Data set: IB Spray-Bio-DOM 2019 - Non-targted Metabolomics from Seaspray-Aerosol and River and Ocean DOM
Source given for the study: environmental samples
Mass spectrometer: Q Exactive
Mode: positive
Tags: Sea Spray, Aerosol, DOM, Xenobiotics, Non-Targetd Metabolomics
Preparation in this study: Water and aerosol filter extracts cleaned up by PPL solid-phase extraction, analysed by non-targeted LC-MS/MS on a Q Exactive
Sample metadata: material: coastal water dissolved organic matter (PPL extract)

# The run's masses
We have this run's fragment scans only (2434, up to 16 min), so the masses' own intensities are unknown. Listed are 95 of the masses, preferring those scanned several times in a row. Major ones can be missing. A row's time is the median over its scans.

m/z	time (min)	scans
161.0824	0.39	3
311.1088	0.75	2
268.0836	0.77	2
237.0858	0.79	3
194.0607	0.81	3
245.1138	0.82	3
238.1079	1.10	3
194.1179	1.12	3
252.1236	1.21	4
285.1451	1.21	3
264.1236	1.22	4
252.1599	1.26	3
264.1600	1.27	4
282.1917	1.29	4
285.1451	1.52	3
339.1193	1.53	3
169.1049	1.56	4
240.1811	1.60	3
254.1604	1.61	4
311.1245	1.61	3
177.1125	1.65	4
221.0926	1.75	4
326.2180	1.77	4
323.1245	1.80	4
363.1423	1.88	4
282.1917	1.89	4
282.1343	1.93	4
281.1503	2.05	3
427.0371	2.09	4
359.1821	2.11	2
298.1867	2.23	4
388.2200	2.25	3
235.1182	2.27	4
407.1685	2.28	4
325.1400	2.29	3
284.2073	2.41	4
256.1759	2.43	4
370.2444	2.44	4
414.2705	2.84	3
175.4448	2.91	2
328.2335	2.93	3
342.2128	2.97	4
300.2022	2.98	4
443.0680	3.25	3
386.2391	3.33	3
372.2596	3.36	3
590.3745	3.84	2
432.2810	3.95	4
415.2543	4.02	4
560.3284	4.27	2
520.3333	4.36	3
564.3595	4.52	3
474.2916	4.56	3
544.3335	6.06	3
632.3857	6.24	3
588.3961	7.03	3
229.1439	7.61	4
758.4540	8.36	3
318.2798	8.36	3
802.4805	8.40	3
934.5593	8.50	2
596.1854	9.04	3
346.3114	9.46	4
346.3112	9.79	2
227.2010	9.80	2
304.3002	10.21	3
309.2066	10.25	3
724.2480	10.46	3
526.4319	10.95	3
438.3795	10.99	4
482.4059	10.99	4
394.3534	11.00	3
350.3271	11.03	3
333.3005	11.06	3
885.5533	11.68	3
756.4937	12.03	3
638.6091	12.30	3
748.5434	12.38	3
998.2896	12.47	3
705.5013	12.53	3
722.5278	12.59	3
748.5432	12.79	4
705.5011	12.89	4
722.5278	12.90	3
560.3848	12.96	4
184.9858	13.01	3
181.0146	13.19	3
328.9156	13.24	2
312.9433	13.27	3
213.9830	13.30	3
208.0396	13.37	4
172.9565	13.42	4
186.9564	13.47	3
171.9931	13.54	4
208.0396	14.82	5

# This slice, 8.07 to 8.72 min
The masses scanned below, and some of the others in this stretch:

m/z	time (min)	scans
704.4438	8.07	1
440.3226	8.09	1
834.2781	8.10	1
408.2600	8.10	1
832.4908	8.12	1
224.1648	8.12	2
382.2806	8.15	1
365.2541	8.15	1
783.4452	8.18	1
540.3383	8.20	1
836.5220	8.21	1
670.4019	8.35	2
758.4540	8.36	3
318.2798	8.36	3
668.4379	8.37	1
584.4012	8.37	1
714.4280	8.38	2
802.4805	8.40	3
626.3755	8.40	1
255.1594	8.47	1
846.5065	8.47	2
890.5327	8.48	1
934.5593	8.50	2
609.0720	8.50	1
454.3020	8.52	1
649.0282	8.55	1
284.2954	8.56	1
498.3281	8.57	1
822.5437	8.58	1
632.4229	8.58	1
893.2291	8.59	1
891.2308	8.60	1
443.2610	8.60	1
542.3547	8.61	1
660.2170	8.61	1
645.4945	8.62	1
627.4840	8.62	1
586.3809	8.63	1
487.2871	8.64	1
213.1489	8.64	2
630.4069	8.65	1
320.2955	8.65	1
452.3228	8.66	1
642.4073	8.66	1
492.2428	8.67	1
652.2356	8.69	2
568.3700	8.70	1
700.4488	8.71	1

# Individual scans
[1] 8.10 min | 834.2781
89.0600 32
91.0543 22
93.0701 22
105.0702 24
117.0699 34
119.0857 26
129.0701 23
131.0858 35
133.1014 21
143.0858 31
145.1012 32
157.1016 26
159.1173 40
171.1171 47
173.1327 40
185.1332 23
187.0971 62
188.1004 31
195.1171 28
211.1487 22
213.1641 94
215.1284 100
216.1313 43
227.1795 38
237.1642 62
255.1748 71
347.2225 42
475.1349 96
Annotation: Low-mass fragments fit 173.1327 C13H17+, 171.1171 C13H15+, 159.1173 C12H15+, 157.1016 C12H13+, 145.1012 C11H13+, 143.0858 C11H11+, 131.0858 C10H11+, 129.0701 C10H9+, 119.0857 C9H11+, 117.0699 C9H9+, 105.0702 C8H9+, 93.0701 C7H9+, 91.0543 C7H7+, 89.0600 C4H9O2+. Possible markers: 91.0543 (benzyl or tropylium), 89.0600 (polyethylene glycol unit).

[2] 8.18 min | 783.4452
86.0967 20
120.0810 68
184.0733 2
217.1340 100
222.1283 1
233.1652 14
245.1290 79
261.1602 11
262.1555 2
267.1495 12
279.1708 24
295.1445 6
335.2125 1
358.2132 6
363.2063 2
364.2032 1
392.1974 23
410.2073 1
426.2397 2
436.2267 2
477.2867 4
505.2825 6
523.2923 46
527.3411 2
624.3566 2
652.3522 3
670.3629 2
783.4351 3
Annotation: Low-mass fragments fit 120.0810 C8H10N+, 86.0967 C5H12N+. Possible markers: 120.0810 (phenylalanine immonium).

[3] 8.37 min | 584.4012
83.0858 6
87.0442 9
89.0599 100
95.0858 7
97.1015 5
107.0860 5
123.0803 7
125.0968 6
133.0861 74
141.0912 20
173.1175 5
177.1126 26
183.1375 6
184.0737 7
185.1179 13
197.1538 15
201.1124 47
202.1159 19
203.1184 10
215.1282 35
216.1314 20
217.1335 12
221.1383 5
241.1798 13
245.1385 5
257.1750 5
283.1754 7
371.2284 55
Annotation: Ion C28H58NO11+, likely [M+NH4]+ of C28H54O11; structure open. (p = 0.89).
Assigned peaks:
83.0858 C6H11+
87.0442 C4H7O2+
89.0599 C4H9O2+
95.0858 C7H11+
97.1015 C7H13+
107.0860 C8H11+
123.0803 C8H11O+
125.0968 C8H13O+
141.0912 C8H13O2+
173.1175 C9H17O3+
177.1126 C8H17O4+
183.1375 C11H19O2+
185.1179 C10H17O3+
197.1538 C12H21O2+
201.1124 C10H17O4+
215.1282 C11H19O4+
221.1383 C10H21O5+
241.1798 C14H25O3+
245.1385 C12H21O5+
257.1750 C14H25O4+
283.1754 C12H27O7+
371.2284 C16H35O9+

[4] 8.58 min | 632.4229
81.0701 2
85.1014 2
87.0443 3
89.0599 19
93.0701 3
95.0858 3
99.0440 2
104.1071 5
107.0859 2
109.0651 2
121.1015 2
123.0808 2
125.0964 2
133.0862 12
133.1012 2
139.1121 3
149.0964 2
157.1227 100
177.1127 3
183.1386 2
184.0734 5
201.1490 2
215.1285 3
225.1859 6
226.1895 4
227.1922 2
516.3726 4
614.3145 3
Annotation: Likely CCCCCCC(=O)OCCOCCOCCOCCOCCOCCOCCOCCOCCOCCOCCO (C29H58O13, [M+NH4]+). (p = 0.74). Likely class: Fatty Acyls.
Assigned peaks:
89.0599 C4H9O2+
157.1227 C9H17O2+
225.1859 C14H25O2+
Chance of each structure for C29H58O13 [M+NH4]+:
CCCCCCC(=O)OCCOCCOCCOCCOCCOCCOCCOCCOCCOCCOCCO (74%)
none of these (26%)

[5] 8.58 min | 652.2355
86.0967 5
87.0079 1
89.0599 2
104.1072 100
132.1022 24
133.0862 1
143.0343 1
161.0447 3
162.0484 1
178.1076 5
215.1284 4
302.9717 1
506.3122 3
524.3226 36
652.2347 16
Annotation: Low-mass fragments fit 132.1022 C6H14NO2+, 104.1072 C5H14NO+, 86.0967 C5H12N+. Possible markers: 104.1072 (choline).

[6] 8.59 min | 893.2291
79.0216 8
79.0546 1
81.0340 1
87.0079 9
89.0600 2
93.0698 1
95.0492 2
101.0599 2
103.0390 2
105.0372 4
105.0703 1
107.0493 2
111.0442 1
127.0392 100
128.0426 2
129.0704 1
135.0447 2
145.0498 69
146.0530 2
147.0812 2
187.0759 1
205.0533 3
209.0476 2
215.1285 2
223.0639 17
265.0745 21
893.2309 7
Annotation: Low-mass fragments fit 145.0498 C6H9O4+, 127.0392 C6H7O3+, 87.0079 C3H3O3+.

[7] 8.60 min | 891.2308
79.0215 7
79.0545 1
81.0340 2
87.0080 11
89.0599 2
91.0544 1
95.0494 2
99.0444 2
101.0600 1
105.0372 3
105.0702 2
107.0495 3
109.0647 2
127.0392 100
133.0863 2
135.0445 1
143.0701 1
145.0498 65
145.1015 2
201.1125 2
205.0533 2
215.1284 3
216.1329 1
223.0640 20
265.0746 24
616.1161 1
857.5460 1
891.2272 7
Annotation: Low-mass fragments fit 145.0498 C6H9O4+, 127.0392 C6H7O3+, 87.0080 C3H3O3+.

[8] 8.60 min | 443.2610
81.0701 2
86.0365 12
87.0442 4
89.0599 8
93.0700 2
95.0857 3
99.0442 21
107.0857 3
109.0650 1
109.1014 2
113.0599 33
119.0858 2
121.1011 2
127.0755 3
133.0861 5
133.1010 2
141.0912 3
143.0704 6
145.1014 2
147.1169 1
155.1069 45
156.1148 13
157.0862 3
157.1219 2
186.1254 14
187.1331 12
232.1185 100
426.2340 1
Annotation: Low-mass fragments fit 155.1069 C9H15O2+, 143.0704 C7H11O3+, 113.0599 C6H9O2+, 99.0442 C5H7O2+, 89.0599 C4H9O2+.

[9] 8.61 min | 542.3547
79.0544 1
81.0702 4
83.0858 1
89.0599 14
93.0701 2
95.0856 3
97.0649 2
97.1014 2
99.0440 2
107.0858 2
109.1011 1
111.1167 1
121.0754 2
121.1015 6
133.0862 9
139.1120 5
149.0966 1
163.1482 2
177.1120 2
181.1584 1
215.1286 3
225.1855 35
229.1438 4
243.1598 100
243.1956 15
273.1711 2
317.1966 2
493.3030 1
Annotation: Ion C25H52NO11+, likely [M+NH4]+ of C25H48O11; structure open. (p = 0.78).
Assigned peaks:
81.0702 C6H9+
89.0599 C4H9O2+
121.1015 C9H13+
139.1120 C9H15O+
225.1855 C14H25O2+
229.1438 C12H21O4+
243.1598 C13H23O4+
243.1956 C14H27O3+

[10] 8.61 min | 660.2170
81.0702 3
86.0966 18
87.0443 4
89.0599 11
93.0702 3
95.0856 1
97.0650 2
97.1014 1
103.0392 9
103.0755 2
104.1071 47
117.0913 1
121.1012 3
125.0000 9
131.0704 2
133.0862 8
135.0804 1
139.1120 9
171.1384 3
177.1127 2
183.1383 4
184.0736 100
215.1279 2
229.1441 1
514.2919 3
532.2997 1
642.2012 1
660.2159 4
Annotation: Low-mass fragments fit 139.1120 C9H15O+, 104.1071 C5H14NO+, 103.0392 C4H7O3+, 89.0599 C4H9O2+, 86.0966 C5H12N+. Possible markers: 104.1071 (choline). Ranked ion formulas (unconfirmed): C32H35N3NaO11+ 0.16.

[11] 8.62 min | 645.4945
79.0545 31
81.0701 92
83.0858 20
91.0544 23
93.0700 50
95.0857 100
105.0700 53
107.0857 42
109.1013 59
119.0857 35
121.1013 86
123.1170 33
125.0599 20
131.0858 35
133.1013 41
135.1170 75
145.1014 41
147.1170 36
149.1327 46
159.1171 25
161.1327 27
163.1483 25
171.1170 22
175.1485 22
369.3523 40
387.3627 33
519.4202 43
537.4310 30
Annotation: Best ion formula, uncertain: C36H69O9+. Another ion of the same compound would help confirm this. (p = 0.77).
Assigned peaks:
79.0545 C6H7+
81.0701 C6H9+
83.0858 C6H11+
91.0544 C7H7+
93.0700 C7H9+
95.0857 C7H11+
105.0700 C8H9+
107.0857 C8H11+
109.1013 C8H13+
119.0857 C9H11+
121.1013 C9H13+
123.1170 C9H15+
125.0599 C7H9O2+
131.0858 C10H11+
135.1170 C10H15+
145.1014 C11H13+
147.1170 C11H15+
149.1327 C11H17+
159.1171 C12H15+
161.1327 C12H17+
163.1483 C12H19+
171.1170 C13H15+
175.1485 C13H19+

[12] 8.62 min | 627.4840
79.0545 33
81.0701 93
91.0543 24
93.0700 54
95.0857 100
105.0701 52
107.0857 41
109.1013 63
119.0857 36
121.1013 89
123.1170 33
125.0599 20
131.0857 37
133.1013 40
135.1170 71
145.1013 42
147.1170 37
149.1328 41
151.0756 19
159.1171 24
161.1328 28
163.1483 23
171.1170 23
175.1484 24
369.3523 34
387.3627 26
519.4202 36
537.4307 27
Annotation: Ion C36H67O8+, likely [M+H]+ of C36H66O8; structure open. (p = 0.84).
Assigned peaks:
79.0545 C6H7+
81.0701 C6H9+
91.0543 C7H7+
93.0700 C7H9+
95.0857 C7H11+
105.0701 C8H9+
107.0857 C8H11+
109.1013 C8H13+
119.0857 C9H11+
121.1013 C9H13+
123.1170 C9H15+
125.0599 C7H9O2+
131.0857 C10H11+
135.1170 C10H15+
145.1013 C11H13+
147.1170 C11H15+
149.1328 C11H17+
151.0756 C9H11O2+
159.1171 C12H15+
161.1328 C12H17+
163.1483 C12H19+
171.1170 C13H15+
175.1484 C13H19+
387.3627 C27H47O+
537.4307 C36H57O3+

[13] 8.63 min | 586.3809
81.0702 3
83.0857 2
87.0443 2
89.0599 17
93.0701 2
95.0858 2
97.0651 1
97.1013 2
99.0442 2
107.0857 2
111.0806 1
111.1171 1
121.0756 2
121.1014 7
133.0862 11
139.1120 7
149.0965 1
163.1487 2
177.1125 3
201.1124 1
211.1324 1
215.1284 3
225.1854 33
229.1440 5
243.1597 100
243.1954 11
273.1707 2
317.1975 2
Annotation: Ion C27H56NO12+, likely [M+NH4]+ of C27H52O12; structure open. (p = 0.86).
Assigned peaks:
89.0599 C4H9O2+
121.1014 C9H13+
139.1120 C9H15O+
225.1854 C14H25O2+
229.1440 C12H21O4+
243.1597 C13H23O4+
243.1954 C14H27O3+

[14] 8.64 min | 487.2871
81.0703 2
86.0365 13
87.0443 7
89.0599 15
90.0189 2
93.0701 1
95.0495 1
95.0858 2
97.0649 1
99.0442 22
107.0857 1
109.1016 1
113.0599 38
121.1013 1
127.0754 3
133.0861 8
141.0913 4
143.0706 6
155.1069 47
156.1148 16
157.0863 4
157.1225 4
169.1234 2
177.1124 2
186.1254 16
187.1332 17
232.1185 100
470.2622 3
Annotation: Low-mass fragments fit 155.1069 C9H15O2+, 143.0706 C7H11O3+, 113.0599 C6H9O2+, 99.0442 C5H7O2+, 89.0599 C4H9O2+, 87.0443 C4H7O2+. Possible markers: 89.0599 (polyethylene glycol unit).

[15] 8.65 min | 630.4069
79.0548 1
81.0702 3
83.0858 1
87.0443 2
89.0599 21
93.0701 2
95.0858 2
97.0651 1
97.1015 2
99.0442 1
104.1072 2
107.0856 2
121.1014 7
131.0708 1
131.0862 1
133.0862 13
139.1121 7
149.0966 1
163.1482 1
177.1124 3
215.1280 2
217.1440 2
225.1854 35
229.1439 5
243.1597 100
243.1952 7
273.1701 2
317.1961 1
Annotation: Ion C29H60NO13+, likely [M+NH4]+ of C29H56O13; structure open. (p = 0.88).
Assigned peaks:
89.0599 C4H9O2+
121.1014 C9H13+
139.1121 C9H15O+
225.1854 C14H25O2+
229.1439 C12H21O4+
243.1597 C13H23O4+
243.1952 C14H27O3+

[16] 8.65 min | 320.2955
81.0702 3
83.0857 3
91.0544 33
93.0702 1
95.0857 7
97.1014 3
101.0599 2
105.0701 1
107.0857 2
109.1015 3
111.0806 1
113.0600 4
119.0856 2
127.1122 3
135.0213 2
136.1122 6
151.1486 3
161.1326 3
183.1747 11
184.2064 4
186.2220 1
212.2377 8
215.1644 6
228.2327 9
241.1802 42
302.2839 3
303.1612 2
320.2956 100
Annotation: Ion C21H38NO+, likely [M]+ of C21H38NO; structure open. (p = 0.83).
Assigned peaks:
81.0702 C6H9+
83.0857 C6H11+
91.0544 C7H7+
95.0857 C7H11+
97.1014 C7H13+
109.1015 C8H13+
127.1122 C8H15O+
136.1122 C9H14N+
151.1486 C11H19+
161.1326 C12H17+
183.1747 C12H23O+
184.2064 C12H26N+
212.2377 C14H30N+
228.2327 C14H30NO+
302.2839 C21H36N+
320.2956 C21H38NO+ precursor

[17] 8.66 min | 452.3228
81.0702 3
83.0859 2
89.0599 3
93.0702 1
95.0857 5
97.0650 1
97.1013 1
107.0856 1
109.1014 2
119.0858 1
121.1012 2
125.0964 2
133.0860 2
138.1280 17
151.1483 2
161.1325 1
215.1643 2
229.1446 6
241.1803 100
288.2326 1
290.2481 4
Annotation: Best ion formula, uncertain: C22H46NO8+. Another ion of the same compound would help confirm this. (p = 0.71).
Assigned peaks:
95.0857 C7H11+
138.1280 C9H16N+
229.1446 C12H21O4+
241.1803 C14H25O3+
290.2481 C19H32NO+

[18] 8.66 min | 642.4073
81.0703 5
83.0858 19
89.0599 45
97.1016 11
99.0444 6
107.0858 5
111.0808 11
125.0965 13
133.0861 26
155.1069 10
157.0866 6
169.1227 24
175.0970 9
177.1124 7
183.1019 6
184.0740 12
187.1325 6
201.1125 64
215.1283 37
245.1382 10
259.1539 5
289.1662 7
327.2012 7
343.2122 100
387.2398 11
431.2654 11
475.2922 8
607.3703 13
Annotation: Neutral losses: H2O + NH3 to 607.3703. Low-mass fragments fit 169.1227 C10H17O2+, 157.0866 C8H13O3+, 155.1069 C9H15O2+, 125.0965 C8H13O+, 111.0808 C7H11O+, 107.0858 C8H11+, 99.0444 C5H7O2+, 97.1016 C7H13+, 89.0599 C4H9O2+, 83.0858 C6H11+, 81.0703 C6H9+. Possible markers: 89.0599 (polyethylene glycol unit).

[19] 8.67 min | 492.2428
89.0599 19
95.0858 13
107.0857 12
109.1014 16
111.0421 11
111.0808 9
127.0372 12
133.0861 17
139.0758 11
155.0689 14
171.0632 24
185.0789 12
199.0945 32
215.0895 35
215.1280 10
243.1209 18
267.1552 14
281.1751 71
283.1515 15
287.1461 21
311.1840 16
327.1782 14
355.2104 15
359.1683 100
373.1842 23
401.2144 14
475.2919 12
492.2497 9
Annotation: Low-mass fragments fit 139.0758 C8H11O2+, 111.0808 C7H11O+, 109.1014 C8H13+, 107.0857 C8H11+, 95.0858 C7H11+, 89.0599 C4H9O2+. Possible markers: 89.0599 (polyethylene glycol unit).

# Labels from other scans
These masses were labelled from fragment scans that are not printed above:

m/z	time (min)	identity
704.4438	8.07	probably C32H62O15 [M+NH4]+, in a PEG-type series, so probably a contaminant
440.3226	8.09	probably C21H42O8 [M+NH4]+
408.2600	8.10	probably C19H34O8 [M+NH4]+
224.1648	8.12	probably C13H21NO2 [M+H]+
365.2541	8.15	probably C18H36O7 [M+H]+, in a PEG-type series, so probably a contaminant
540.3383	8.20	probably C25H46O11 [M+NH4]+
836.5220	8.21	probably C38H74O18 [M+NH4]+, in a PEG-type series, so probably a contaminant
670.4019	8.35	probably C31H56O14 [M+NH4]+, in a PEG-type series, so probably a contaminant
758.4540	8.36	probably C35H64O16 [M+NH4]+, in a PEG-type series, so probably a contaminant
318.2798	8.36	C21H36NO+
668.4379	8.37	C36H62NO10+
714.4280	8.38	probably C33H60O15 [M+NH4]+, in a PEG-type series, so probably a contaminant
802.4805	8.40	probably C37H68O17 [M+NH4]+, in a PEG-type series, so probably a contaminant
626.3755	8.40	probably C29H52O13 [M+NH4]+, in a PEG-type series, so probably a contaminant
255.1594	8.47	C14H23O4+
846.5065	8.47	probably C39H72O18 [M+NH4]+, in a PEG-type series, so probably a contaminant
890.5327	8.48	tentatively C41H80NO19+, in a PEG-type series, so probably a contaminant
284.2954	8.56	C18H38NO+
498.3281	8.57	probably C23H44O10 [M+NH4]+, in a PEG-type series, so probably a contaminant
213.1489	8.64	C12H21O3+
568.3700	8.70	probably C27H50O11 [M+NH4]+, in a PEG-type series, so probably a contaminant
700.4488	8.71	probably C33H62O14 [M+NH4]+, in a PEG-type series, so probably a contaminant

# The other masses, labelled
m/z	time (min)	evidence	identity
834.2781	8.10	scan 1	not assigned
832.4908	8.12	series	probably a PEG-type polymer or detergent, in a series 44.026 Da apart in neutral mass
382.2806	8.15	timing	probably [M+NH4]+ of the molecule that gives 365.2541 (C18H36O7), in a PEG-type series, so probably a contaminant
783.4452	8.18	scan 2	not assigned
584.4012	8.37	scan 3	probably C28H54O11 [M+NH4]+
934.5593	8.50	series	probably a PEG-type polymer or detergent, in a series 44.026 Da apart in neutral mass
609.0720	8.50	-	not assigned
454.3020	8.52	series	probably a PEG-type polymer or detergent, in a series 44.026 Da apart in neutral mass
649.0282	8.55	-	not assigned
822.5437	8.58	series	probably a PEG-type polymer or detergent, in a series 44.026 Da apart in neutral mass
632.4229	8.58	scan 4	likely CCCCCCC(=O)OCCOCCOCCOCCOCCOCCOCCOCCOCCOCCOCCO, C29H58O13 [M+NH4]+, usually a lab contaminant
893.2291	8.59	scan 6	not assigned
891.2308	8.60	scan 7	not assigned
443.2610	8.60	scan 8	not assigned
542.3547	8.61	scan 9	probably C25H48O11 [M+NH4]+, in a PEG-type series, so probably a contaminant
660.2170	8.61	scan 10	not assigned
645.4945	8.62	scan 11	tentatively C36H69O9+
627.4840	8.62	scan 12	probably C36H66O8 [M+H]+
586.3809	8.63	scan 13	probably C27H52O12 [M+NH4]+, in a PEG-type series, so probably a contaminant
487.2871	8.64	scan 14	not assigned
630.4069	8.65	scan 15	probably C29H56O13 [M+NH4]+, in a PEG-type series, so probably a contaminant
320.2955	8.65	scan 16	probably C21H38NO [M]+
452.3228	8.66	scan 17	tentatively C22H46NO8+
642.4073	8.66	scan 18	not assigned
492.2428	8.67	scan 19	not assigned
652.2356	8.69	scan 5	not assigned

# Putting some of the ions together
- At 8.15 min, 2 masses probably come from one molecule, C18H36O7, in a PEG-type series, so probably a contaminant: 365.2541 [M+H]+ and 382.2806 [M+NH4]+.